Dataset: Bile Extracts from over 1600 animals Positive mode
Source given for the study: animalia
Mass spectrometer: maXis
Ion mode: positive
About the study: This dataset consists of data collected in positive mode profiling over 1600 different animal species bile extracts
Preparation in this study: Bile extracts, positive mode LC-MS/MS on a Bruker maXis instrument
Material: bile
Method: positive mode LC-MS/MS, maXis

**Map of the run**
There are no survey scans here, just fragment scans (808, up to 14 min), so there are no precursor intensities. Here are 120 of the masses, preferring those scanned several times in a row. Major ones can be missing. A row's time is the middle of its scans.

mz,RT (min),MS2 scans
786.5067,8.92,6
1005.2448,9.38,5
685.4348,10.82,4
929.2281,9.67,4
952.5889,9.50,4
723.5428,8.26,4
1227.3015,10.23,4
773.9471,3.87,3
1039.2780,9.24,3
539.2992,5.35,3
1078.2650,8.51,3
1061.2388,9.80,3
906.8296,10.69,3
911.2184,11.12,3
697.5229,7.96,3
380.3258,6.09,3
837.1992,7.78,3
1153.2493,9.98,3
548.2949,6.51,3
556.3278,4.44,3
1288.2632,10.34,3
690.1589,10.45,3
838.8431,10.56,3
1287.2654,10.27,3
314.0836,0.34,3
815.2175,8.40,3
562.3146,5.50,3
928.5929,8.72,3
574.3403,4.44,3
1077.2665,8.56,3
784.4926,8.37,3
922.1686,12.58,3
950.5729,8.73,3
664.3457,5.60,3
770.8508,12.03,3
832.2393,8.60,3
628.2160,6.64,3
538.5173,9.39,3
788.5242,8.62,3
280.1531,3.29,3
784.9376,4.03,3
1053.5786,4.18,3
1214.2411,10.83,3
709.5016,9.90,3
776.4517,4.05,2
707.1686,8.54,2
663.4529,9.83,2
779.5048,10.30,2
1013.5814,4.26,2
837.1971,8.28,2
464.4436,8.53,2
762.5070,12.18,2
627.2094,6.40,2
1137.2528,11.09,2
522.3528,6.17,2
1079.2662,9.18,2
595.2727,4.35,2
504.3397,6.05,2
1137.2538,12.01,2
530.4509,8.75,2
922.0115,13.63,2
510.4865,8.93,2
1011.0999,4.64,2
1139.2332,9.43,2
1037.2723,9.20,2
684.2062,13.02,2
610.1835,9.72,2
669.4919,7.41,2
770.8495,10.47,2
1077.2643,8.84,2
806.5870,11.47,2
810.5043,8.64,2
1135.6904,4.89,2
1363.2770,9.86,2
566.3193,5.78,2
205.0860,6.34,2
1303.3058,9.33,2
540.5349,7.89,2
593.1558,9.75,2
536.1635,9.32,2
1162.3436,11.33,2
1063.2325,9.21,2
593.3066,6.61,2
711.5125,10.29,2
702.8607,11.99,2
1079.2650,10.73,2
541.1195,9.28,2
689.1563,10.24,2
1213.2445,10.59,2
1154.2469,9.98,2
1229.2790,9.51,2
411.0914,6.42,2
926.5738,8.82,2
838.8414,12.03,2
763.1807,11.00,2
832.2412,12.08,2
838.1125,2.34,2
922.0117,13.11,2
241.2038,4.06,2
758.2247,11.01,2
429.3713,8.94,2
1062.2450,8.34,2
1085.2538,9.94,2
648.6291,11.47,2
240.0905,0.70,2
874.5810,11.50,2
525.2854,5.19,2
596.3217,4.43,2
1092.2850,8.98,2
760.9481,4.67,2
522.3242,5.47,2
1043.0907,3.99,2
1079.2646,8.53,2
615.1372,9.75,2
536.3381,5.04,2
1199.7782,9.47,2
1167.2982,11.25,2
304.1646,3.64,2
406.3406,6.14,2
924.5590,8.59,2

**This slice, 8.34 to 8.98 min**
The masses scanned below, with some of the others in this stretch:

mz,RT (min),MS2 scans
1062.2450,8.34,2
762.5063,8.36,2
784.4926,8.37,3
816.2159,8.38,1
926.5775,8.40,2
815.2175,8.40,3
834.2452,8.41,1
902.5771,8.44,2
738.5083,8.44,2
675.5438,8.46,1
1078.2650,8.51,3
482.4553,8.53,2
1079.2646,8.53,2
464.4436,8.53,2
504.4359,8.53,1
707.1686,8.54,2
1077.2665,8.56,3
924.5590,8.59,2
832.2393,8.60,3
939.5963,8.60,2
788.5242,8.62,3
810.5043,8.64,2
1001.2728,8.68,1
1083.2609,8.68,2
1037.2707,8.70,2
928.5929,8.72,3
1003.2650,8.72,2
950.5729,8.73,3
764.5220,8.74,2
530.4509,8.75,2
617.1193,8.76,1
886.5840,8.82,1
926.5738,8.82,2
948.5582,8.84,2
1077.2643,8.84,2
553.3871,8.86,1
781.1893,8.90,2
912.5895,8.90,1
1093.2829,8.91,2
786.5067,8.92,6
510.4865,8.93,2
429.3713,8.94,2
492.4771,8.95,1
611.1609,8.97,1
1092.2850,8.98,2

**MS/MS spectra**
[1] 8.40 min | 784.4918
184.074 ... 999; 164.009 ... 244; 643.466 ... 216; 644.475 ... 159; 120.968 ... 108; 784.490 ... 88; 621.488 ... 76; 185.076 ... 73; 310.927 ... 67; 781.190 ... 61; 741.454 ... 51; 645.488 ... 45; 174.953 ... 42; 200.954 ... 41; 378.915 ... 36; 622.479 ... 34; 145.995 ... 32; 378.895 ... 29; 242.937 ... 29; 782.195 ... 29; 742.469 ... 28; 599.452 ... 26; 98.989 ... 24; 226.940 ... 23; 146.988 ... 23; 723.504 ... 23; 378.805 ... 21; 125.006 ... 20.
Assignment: Tentative composition C43H72NNaO8P+. Confidence 0.68. Class: Glycerophospholipids.
Fragment ions:
- 784.490 C43H72NNaO8P+ precursor
- 164.009 C2H8NNaO4P+
- 120.968 C2H2O4P+

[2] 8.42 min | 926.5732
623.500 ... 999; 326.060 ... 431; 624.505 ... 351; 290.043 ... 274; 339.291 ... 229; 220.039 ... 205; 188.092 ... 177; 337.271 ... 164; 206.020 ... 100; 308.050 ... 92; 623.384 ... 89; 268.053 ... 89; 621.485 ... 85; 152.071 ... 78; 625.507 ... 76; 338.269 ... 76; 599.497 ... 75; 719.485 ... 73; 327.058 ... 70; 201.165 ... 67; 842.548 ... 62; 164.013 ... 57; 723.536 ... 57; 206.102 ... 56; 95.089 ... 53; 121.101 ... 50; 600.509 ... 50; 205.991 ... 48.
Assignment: Tentative composition C49H85NO13P+. Confidence 0.76. Class: Glycerophospholipids.
Fragment ions:
- 723.536 C42H76O7P+
- 719.485 C38H72O10P+
- 623.384 C34H55O10+
- 600.509 C35H71NO4P+
- 339.291 C21H39O3+
- 338.269 C20H36NO3+
- 206.102 C8H16NO5+
- 201.165 C15H21+
- 188.092 C8H14NO4+
- 152.071 C8H10NO2+
- 121.101 C9H13+

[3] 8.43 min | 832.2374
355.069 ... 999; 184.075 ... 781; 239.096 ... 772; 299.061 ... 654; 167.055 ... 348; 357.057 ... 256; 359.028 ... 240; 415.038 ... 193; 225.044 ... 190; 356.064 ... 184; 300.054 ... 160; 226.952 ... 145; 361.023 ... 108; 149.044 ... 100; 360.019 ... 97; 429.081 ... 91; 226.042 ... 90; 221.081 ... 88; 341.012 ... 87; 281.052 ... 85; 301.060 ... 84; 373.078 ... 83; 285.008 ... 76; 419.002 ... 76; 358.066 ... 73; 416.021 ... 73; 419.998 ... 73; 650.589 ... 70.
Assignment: Likely siloxane background ion. Confidence 0.95.

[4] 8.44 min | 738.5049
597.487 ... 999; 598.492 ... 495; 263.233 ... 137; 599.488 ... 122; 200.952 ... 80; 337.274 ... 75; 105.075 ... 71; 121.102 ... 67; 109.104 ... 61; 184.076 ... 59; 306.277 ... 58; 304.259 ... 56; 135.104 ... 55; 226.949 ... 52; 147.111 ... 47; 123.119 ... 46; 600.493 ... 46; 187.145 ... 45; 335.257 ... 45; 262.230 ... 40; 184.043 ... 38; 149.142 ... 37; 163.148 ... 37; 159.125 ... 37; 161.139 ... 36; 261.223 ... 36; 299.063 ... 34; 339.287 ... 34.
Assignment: The ion is C41H73NO8P+.

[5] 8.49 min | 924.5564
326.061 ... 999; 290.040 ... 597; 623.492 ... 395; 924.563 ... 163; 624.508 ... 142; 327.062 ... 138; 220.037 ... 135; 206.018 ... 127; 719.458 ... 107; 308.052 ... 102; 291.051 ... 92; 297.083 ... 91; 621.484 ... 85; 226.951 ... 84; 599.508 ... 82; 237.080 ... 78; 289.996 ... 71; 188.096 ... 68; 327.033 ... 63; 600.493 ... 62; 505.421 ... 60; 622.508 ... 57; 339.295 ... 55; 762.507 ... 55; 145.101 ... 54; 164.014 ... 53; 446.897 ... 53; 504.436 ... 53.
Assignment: Ion C47H84NNaO13P+, likely [M+Na]+ of C47H84NO13P; structure open. Confidence 0.90. Class: Glycerophospholipids. This ion alone may not settle the call.
Fragment ions:
- 924.563 C47H84NNaO13P+ precursor
- 762.507 C41H74NNaO8P+
- 599.508 C39H67O4+
- 291.051 C14H11O7+
- 290.040 C8H14NNaO7P+
- 206.018 C4H10NNaO5P+
- 145.101 C11H13+

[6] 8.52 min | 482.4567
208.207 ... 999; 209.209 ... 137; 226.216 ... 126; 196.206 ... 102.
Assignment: Probably Cer 30:1;O2, C30H59NO3, as [M+H]+. Confidence 0.71.
Fragment ions:
- 226.216 C14H28NO+
- 208.207 C14H26N+
- 196.206 C13H26N+

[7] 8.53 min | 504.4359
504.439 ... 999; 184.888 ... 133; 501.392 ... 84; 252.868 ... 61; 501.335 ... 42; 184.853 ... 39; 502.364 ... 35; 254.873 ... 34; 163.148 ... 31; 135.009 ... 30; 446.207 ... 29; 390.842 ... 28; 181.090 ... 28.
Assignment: Appears at about the same time as scan 6, and together they fit one molecule, C30H59NO3, as [M+H]+ there and [M+Na]+ here. The ion is then C30H59NNaO3+.

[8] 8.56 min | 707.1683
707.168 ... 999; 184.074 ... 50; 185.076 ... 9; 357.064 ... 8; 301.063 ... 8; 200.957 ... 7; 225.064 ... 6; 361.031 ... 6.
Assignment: Likely siloxane background ion. A better scan would help confirm this. Confidence 0.93.

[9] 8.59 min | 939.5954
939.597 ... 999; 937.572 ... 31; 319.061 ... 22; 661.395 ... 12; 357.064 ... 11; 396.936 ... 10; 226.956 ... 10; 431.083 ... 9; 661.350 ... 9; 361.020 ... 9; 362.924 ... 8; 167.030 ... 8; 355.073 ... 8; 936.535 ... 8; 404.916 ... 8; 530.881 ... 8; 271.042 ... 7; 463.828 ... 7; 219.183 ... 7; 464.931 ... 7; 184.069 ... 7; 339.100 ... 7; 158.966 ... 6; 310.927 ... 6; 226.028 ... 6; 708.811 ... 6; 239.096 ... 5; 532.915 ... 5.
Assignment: Tentative composition C51H88O13P+. A better scan would help confirm this.

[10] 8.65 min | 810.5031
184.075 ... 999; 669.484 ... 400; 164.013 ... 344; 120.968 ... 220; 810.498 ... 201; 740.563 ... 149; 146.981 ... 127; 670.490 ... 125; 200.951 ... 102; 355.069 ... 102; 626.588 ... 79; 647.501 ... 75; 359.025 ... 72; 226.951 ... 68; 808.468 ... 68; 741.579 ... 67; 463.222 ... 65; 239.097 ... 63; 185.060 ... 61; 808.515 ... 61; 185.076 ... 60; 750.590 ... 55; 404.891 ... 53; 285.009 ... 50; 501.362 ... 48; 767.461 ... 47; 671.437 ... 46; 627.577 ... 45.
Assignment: The ion is C45H74NNaO8P+. A better scan would help confirm this. Confidence 0.93.
Fragment ions:
- 810.498 C45H74NNaO8P+ precursor
- 767.461 C43H69NaO8P+ loss of C2H5N
- 185.060 C12H9O2+
- 146.981 C2H5NaO4P+
- 120.968 C2H2O4P+

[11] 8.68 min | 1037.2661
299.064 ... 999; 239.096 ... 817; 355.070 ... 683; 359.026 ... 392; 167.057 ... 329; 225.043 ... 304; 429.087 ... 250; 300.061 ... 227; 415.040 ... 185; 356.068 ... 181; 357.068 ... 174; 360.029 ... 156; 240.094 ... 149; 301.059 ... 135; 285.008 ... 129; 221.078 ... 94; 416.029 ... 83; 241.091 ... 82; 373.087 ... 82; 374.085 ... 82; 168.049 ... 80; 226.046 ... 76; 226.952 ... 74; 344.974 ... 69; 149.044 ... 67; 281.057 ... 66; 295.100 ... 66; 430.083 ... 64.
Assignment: Likely siloxane background ion. Confidence 0.95.

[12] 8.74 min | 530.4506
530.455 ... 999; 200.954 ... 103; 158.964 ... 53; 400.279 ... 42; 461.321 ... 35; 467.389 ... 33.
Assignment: Tentative composition C32H61NNaO3+. This ion alone may not settle the call.

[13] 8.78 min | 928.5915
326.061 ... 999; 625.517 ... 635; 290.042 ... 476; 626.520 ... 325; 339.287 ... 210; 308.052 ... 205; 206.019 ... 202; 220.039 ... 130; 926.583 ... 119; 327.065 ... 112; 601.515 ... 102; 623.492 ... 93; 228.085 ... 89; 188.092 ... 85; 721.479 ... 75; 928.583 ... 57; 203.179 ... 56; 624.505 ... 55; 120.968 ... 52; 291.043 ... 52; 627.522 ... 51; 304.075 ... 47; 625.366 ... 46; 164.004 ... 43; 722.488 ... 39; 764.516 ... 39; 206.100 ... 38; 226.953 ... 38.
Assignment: Tentative composition C49H87NO13P+. A better scan would help confirm this. Confidence 0.74.
Fragment ions:
- 928.583 C49H87NO13P+ precursor
- 290.042 C10H13NO7P+
- 203.179 C15H23+
- 188.092 C8H14NO4+
- 120.968 C2H2O4P+

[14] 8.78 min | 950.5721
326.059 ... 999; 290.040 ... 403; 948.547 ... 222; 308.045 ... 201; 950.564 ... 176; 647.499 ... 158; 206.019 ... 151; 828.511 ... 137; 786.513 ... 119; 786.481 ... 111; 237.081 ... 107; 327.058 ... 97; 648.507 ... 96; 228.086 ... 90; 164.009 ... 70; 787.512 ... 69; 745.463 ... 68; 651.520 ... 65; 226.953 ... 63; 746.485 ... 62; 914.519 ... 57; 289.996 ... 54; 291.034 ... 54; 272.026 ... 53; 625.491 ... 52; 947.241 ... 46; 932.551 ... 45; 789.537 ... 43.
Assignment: Ion C49H86NNaO13P+, likely [M+Na]+ of C49H86NO13P; structure open. Confidence 0.86. Class: Glycerophospholipids.
Fragment ions:
- 950.564 C49H86NNaO13P+ precursor
- 290.040 C8H14NNaO7P+
- 206.019 C4H10NNaO5P+
- 164.009 C2H8NNaO4P+
Candidates for C49H86NO13P [M+Na]+, with the chance of each:
- 16% CCCCCC=CCC=CCC=CCC=CCCCC(=O)OC(COC(=O)CCCCCCCC=CCCCCCCCC)COP(=O)(O)OCCNCC1(O)OCC(O)C(O)C1O (in silico)
- 3% CCCCCC=CCC=CCC=CCC=CCCCC(=O)OCC(COP(=O)(O)OCCNCC1(O)OCC(O)C(O)C1O)OC(=O)CCCCCCCC=CCCCCCCCC (in silico)
- 81% none of these

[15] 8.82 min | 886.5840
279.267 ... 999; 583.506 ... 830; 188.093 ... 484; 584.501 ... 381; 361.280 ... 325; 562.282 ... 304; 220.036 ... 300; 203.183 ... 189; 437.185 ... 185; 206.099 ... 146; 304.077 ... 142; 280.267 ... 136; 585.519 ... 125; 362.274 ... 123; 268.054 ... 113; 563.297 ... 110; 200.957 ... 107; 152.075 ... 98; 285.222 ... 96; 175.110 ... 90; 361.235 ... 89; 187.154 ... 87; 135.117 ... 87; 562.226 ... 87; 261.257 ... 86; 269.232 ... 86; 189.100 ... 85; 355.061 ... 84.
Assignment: Fragments with one fitting formula: 135.117 C10H15+.

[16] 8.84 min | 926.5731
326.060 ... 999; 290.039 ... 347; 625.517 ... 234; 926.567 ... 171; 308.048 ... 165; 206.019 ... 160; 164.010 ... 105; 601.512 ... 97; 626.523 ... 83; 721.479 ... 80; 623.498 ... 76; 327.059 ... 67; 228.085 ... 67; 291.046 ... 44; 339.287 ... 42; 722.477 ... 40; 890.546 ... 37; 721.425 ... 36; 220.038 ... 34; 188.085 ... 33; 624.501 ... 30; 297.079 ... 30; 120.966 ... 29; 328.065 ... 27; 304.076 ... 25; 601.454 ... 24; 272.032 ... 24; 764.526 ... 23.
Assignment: Ion C49H85NO13P+, likely [M+H]+ of C49H84NO13P; structure open. A better scan would help confirm this. Confidence 0.72.
Fragment ions:
- 926.567 C49H85NO13P+ precursor
- 164.010 C4H7NO4P+
Candidates for C49H84NO13P [M+H]+, with the chance of each:
- 40% CCC=CCC=CCC=CCC=CCC=CCC=CCCC(=O)OC(COC(=O)CCCCCCCCCCCCCCC)COP(=O)(O)OCCNCC1(O)OCC(O)C(O)C1O
- 60% none of these

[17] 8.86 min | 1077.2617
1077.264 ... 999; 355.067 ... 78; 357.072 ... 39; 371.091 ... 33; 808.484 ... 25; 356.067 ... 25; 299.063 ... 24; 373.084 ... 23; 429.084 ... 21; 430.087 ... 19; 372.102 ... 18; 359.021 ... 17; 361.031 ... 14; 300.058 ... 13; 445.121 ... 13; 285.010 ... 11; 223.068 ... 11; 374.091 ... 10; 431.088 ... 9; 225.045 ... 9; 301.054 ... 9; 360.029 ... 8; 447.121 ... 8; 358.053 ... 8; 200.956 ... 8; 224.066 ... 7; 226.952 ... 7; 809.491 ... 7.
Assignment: Likely siloxane background ion. Confidence 0.95.

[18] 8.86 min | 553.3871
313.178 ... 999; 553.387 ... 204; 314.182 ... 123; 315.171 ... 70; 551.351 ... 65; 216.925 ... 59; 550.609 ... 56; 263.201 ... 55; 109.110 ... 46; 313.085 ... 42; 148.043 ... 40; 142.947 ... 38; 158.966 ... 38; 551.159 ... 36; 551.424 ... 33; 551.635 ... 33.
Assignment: The ion is C30H58NaO5S+. This ion alone may not settle the call.

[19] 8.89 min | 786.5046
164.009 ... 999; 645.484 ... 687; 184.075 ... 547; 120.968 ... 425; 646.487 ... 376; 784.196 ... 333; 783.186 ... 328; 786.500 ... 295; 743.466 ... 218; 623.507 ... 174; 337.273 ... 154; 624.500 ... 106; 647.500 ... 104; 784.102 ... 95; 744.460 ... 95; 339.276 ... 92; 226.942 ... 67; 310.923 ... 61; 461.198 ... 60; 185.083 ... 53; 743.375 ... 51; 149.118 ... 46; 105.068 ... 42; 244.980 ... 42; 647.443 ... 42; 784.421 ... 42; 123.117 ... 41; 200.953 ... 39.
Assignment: Tentative composition C45H73NO8P+.

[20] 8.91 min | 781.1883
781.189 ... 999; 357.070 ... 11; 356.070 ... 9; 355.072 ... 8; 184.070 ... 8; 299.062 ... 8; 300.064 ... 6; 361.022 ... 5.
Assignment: Likely siloxane background ion. Confidence 0.95.

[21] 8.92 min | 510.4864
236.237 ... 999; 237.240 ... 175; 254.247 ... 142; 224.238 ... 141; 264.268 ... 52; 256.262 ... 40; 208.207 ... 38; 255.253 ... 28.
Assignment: Probably Cer 32:1;O2, C32H63NO3, as [M+H]+. Confidence 0.84.
Fragment ions:
- 264.268 C18H34N+
- 254.247 C16H32NO+
- 236.237 C16H30N+
- 224.238 C15H30N+

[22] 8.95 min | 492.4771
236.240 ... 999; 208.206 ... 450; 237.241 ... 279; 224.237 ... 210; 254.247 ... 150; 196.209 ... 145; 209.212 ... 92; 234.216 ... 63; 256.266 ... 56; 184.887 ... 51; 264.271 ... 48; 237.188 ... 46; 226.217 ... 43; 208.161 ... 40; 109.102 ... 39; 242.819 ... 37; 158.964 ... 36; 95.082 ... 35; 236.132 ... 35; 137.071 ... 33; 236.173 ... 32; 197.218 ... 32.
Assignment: Comes out with scan 21, and together they fit one molecule, C32H63NO3, as [M+H]+ there and [M+H-H2O]+ here. A weak lead: Cer 32:1;O2, C32H63NO3, [M+H-H2O]+. This ion alone may not settle the call. Confidence 0.51.
Fragment ions:
- 254.247 C16H32NO+
- 236.240 C16H30N+
- 226.217 C14H28NO+
- 224.237 C15H30N+
- 208.206 C14H26N+

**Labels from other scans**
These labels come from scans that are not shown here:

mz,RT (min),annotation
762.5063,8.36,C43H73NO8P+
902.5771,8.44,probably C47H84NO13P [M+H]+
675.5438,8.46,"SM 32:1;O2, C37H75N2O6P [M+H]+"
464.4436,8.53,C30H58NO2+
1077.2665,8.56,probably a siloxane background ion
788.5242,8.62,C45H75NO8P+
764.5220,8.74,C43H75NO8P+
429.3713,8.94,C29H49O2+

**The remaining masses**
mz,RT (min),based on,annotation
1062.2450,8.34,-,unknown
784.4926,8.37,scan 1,tentatively C43H72NNaO8P+
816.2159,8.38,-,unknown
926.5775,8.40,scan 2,tentatively C49H85NO13P+
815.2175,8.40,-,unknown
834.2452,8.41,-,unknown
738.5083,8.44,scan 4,probably C41H73NO8P+
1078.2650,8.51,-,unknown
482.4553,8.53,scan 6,"likely Cer 30:1;O2, C30H59NO3 [M+H]+"
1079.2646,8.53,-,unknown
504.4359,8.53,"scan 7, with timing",probably [M+Na]+ of the molecule that gives 482.4553 (likely Cer 30:1;O2)
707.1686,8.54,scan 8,probably a siloxane background ion
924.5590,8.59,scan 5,probably C47H84NO13P [M+Na]+
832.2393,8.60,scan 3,probably a siloxane background ion
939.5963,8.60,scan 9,tentatively C51H88O13P+
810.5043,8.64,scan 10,probably C45H74NNaO8P+
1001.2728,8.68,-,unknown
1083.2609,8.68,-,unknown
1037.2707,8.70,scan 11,probably a siloxane background ion
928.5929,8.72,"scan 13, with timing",probably [M+H]+ of the molecule that gives 950.5729 (C49H86NO13P)
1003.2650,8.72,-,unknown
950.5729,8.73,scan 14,probably C49H86NO13P [M+Na]+
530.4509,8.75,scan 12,tentatively C32H61NNaO3+
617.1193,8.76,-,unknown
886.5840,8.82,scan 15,unknown
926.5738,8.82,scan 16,probably C49H84NO13P [M+H]+
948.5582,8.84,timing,probably [M+Na]+ of the molecule that gives 926.5738 (C49H84NO13P)
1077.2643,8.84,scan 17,probably a siloxane background ion
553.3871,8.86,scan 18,probably C30H58NaO5S+
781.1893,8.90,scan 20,probably a siloxane background ion
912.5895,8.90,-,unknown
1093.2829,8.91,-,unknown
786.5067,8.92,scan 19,tentatively C45H73NO8P+
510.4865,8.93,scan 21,"likely Cer 32:1;O2, C32H63NO3 [M+H]+"
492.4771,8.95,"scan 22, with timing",probably [M+H-H2O]+ of the molecule that gives 510.4865 (likely Cer 32:1;O2)
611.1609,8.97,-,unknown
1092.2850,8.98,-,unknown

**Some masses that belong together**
- At 8.53 min, 2 masses probably come from one molecule, likely Cer 30:1;O2 (C30H59NO3): 482.4553 [M+H]+ and 504.4359 [M+Na]+.
- At 8.73 min, 2 masses probably come from one molecule, C49H86NO13P: 950.5729 [M+Na]+ and 928.5929 [M+H]+.
- At 8.82 min, 2 masses probably come from one molecule, C49H84NO13P: 926.5738 [M+H]+ and 948.5582 [M+Na]+.
- At 8.93 min, 2 masses probably come from one molecule, likely Cer 32:1;O2 (C32H63NO3): 510.4865 [M+H]+ and 492.4771 [M+H-H2O]+.